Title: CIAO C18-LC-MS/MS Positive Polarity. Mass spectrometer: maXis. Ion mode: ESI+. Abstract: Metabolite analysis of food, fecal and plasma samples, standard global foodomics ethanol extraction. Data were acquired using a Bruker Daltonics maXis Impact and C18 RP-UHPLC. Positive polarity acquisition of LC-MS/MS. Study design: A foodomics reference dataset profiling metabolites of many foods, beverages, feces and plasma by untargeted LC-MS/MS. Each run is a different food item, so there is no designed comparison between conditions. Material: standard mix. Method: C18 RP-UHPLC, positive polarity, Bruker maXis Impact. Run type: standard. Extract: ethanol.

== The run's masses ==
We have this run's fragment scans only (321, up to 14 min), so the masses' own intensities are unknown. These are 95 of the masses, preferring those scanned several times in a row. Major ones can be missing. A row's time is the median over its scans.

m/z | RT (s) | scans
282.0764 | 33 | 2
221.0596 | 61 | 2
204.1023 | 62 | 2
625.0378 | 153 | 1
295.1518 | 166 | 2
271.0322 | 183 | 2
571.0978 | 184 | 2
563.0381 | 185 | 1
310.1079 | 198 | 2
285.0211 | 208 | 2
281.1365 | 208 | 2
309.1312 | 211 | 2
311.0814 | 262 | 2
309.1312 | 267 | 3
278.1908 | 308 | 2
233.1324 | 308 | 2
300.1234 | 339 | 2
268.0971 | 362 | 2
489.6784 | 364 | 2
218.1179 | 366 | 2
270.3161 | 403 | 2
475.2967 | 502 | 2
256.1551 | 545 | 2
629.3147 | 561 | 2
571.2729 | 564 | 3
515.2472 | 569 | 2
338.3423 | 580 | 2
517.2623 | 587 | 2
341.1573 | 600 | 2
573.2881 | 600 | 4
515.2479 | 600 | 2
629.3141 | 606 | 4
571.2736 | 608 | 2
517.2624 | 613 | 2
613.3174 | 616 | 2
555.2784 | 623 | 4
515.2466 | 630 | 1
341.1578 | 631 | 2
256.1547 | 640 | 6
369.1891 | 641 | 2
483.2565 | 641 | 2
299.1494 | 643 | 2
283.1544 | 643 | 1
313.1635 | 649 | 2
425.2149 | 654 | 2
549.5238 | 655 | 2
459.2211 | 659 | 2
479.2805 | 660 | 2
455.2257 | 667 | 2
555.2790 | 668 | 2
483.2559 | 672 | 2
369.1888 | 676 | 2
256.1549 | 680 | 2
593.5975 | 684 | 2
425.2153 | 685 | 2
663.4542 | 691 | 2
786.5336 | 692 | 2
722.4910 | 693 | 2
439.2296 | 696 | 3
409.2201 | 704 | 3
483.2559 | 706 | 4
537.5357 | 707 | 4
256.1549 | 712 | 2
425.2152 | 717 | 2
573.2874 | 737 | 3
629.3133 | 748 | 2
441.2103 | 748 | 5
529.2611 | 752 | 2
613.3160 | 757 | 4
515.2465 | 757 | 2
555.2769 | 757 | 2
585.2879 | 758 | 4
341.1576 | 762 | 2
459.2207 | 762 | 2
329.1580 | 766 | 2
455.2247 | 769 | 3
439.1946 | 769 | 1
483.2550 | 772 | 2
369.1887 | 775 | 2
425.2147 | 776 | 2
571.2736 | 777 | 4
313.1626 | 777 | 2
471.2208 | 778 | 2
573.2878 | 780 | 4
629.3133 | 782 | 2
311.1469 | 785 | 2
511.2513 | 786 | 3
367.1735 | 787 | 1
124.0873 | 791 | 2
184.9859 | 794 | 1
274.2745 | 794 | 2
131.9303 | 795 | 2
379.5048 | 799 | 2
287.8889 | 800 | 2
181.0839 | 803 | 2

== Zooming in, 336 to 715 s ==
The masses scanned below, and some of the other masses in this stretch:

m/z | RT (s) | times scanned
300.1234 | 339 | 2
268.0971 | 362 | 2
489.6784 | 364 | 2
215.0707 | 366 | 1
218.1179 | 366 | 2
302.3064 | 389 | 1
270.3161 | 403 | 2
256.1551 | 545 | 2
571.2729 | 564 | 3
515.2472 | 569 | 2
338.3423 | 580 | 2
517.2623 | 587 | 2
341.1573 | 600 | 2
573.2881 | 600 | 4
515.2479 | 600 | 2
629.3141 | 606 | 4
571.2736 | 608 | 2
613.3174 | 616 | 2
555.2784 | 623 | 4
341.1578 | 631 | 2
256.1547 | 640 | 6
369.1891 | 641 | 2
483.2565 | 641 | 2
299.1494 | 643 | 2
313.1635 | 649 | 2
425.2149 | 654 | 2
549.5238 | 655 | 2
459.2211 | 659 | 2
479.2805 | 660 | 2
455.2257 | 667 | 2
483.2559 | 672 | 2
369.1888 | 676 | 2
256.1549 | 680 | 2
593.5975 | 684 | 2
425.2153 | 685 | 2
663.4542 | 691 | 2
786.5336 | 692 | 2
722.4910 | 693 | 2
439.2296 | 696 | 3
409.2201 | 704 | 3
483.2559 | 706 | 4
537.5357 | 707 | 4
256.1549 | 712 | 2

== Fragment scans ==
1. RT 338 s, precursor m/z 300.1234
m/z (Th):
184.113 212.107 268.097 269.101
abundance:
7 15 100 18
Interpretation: Ion C17H18NO4+, likely [M+H]+ of C17H17NO4; structure open. Confidence 1.00. Class: Coumarins and derivatives.
Candidates for C17H17NO4 [M+H]+, with the chance of each:
- COC(=O)c1cc2cc3c4c(c2oc1=O)CCCN4CCC3 (in silico) 0.20
- other 0.80
Peaks:
- 184.113 C13H14N+
- 212.107 C14H14NO+ (loss of C3H4O3)
- 268.097 C16H14NO3+ (loss of CH4O)

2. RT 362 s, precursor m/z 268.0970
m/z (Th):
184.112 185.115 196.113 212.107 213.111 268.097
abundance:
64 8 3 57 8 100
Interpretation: Ion formula C16H14NO3+; adduct and structure open. Confidence 0.99. Class: Coumarins and derivatives.
Peaks:
- 184.112 C13H14N+ (loss of C3O3)
- 196.113 C14H14N+ (loss of C2O3)
- 212.107 C14H14NO+ (loss of C2O2)
- 268.097 C16H14NO3+ (precursor)

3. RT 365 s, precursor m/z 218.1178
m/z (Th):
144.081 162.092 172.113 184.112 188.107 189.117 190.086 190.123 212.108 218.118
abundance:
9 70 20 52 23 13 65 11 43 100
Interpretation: [M+H]+ of C13H15NO2; best candidate, uncertain: O=Cc1cc2c3c(c1O)CCCN3CCC2. Confidence 0.55.
Candidates for C13H15NO2 [M+H]+, with the chance of each:
- O=Cc1cc2c3c(c1O)CCCN3CCC2 0.55
- O=CC1(O)CCN2CCCc3cccc1c32 0.05
- O=CC1CCN2CCCc3c(O)ccc1c32 0.04
- other 0.36
Peaks:
- 144.081 C10H10N+ (loss of C3H6O2)
- 162.092 C10H12NO+ (loss of C3H4O)
- 172.113 C12H14N+ (loss of CH2O2)
- 188.107 C12H14NO+ (loss of CH2O)
- 190.086 C11H12NO2+ (loss of C2H4)
- 190.123 C12H16NO+ (loss of CO)
- 218.118 C13H16NO2+ (precursor)

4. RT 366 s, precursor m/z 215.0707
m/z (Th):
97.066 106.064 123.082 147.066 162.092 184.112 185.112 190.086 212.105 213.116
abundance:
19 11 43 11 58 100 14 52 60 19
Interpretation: Likely calcium adduct ion: CaC8H14N3Na+. Confidence 0.51.

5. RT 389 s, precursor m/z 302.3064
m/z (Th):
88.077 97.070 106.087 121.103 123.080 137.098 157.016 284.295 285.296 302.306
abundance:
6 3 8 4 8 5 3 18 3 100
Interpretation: Ion C18H40NO2+, likely [M+H]+ of C18H39NO2; structure open.

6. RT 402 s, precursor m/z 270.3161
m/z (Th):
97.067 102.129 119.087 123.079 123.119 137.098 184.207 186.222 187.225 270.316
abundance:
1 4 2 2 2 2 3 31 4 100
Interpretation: Ion formula C18H40N+; adduct and structure open. Confidence 0.94. Class: Organonitrogen compounds.
Peaks:
- 184.207 C12H26N+ (loss of C6H14)
- 186.222 C12H28N+ (loss of C6H12)
- 270.316 C18H40N+ (precursor)

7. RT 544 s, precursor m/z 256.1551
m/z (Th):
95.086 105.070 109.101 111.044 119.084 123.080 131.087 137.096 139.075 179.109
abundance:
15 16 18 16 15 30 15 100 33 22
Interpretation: Ion formula C13H22NO4+; adduct and structure open. Confidence 0.97.
Peaks:
- 95.086 C7H11+
- 105.070 C8H9+
- 109.101 C8H13+
- 111.044 C6H7O2+
- 119.084 C9H11+
- 139.075 C8H11O2+

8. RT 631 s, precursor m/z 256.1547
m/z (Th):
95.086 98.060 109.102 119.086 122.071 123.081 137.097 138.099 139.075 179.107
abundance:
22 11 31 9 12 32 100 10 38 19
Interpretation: Ion formula C13H22NO4+; adduct and structure open. Confidence 0.97.
Peaks:
- 95.086 C7H11+
- 98.060 C5H8NO+
- 119.086 C9H11+
- 122.071 C8H10O+•
- 139.075 C8H11O2+

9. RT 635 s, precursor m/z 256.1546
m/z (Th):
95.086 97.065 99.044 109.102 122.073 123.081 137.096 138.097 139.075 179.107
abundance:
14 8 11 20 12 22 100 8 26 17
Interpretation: Ion formula C13H22NO4+; adduct and structure open. Confidence 0.97.
Peaks:
- 95.086 C7H11+
- 97.065 C6H9O+
- 99.044 C5H7O2+
- 109.102 C8H13+
- 122.073 C8H10O+•
- 139.075 C8H11O2+

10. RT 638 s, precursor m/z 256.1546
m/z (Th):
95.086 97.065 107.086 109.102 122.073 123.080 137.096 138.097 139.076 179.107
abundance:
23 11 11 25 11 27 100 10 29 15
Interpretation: Ion formula C13H22NO4+; adduct and structure open. Confidence 0.97.
Peaks:
- 95.086 C7H11+
- 97.065 C6H9O+
- 107.086 C8H11+
- 122.073 C8H10O+•
- 139.076 C8H11O2+

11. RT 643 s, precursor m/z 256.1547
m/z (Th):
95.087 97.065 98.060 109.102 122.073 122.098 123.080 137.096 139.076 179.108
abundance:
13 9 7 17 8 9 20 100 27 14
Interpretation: Ion formula C13H22NO4+; adduct and structure open. Confidence 0.97.
Peaks:
- 95.087 C7H11+
- 97.065 C6H9O+
- 98.060 C5H8NO+
- 109.102 C8H13+
- 139.076 C8H11O2+

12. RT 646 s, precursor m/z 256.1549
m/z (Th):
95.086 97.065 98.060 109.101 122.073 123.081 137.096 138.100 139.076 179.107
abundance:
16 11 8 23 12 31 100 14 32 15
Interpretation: Ion formula C13H22NO4+; adduct and structure open. Confidence 0.97.
Peaks:
- 95.086 C7H11+
- 97.065 C6H9O+
- 98.060 C5H8NO+
- 109.101 C8H13+
- 122.073 C8H10O+•
- 139.076 C8H11O2+

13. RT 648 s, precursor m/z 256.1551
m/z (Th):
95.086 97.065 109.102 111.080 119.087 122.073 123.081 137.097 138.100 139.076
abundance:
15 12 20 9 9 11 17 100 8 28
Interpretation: Ion formula C13H22NO4+; adduct and structure open. Confidence 0.97.
Peaks:
- 95.086 C7H11+
- 97.065 C6H9O+
- 109.102 C8H13+
- 111.080 C7H11O+
- 122.073 C8H10O+•
- 139.076 C8H11O2+

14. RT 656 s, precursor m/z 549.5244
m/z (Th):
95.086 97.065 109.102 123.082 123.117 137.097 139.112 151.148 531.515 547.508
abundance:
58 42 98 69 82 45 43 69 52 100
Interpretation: Level 4: C36H69O3+.
Peaks:
- 95.086 C7H11+
- 97.065 C6H9O+
- 109.102 C8H13+
- 123.117 C9H15+
- 139.112 C9H15O+
- 151.148 C11H19+
- 531.515 C36H67O2+ (loss of H2O)

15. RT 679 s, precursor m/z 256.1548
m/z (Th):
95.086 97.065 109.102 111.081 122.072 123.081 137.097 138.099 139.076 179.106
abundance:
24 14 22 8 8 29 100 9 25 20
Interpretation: Ion formula C13H22NO4+; adduct and structure open. Confidence 0.97.
Peaks:
- 95.086 C7H11+
- 97.065 C6H9O+
- 109.102 C8H13+
- 111.081 C7H11O+
- 139.076 C8H11O2+

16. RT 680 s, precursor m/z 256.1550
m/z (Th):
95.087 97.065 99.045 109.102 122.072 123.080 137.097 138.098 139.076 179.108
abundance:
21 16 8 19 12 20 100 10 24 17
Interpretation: Ion formula C13H22NO4+; adduct and structure open. Confidence 0.97.
Peaks:
- 97.065 C6H9O+
- 109.102 C8H13+
- 122.072 C8H10O+•
- 139.076 C8H11O2+

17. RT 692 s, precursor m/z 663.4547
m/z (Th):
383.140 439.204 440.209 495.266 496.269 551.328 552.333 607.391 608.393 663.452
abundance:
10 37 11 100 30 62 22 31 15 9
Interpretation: Putatively Tris(2,4-di-tert-butylphenyl)phosphate (C42H63O4P, [M+H]+): CC(C)(C)c1ccc(OP(=O)(Oc2ccc(C(C)(C)C)cc2C(C)(C)C)Oc2ccc(C(C)(C)C)cc2C(C)(C)C)c(C(C)(C)C)c1.
Peaks:
- 383.140 C22H24O4P+
- 439.204 C26H32O4P+
- 495.266 C30H40O4P+
- 551.328 C34H48O4P+
- 607.391 C38H56O4P+ (loss of C4H8)
- 663.452 C42H64O4P+ (precursor)

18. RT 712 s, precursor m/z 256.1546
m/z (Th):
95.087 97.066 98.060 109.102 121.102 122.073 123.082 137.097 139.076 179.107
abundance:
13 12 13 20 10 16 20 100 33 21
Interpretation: Ion formula C13H22NO4+; adduct and structure open. Confidence 0.97.
Peaks:
- 98.060 C5H8NO+
- 122.073 C8H10O+•
- 139.076 C8H11O2+

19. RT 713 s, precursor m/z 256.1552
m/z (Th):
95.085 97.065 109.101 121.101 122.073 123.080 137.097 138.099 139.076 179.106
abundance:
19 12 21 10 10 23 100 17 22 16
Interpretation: Ion formula C13H22NO4+; adduct and structure open. Confidence 0.97.
Peaks:
- 95.085 C7H11+
- 97.065 C6H9O+
- 109.101 C8H13+
- 122.073 C8H10O+•
- 139.076 C8H11O2+

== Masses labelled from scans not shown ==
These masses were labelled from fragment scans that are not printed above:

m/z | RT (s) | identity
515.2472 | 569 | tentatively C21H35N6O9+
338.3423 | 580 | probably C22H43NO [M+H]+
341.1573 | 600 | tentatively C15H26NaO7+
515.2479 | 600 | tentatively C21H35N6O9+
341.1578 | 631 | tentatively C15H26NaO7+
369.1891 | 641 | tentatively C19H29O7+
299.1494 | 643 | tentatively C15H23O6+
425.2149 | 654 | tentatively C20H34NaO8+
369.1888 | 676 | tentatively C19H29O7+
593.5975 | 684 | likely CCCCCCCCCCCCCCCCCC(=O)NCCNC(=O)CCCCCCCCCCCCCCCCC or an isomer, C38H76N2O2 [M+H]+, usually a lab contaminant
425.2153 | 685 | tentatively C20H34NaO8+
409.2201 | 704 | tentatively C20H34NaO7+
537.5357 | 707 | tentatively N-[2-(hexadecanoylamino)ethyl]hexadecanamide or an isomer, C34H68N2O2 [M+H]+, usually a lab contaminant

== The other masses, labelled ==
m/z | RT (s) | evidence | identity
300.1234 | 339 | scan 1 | probably C17H17NO4 [M+H]+
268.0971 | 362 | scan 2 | C16H14NO3+
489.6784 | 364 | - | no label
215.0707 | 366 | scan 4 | probably a calcium adduct ion
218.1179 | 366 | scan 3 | tentatively O=Cc1cc2c3c(c1O)CCCN3CCC2, C13H15NO2 [M+H]+
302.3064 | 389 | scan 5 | probably C18H39NO2 [M+H]+
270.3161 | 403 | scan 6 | C18H40N+
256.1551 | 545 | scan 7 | C13H22NO4+
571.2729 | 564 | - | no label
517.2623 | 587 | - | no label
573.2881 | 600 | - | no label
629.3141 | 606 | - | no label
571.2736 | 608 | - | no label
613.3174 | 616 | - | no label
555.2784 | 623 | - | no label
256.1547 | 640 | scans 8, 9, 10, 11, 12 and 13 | C13H22NO4+
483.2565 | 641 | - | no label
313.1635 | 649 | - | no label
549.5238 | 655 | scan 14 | C36H69O3+
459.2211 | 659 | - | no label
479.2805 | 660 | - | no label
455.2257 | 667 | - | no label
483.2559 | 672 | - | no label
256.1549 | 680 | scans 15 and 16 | C13H22NO4+
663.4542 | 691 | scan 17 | putatively Tris(2,4-di-tert-butylphenyl)phosphate, C42H63O4P [M+H]+, usually a lab contaminant
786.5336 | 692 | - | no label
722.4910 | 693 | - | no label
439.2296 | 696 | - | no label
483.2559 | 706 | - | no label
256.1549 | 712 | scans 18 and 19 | C13H22NO4+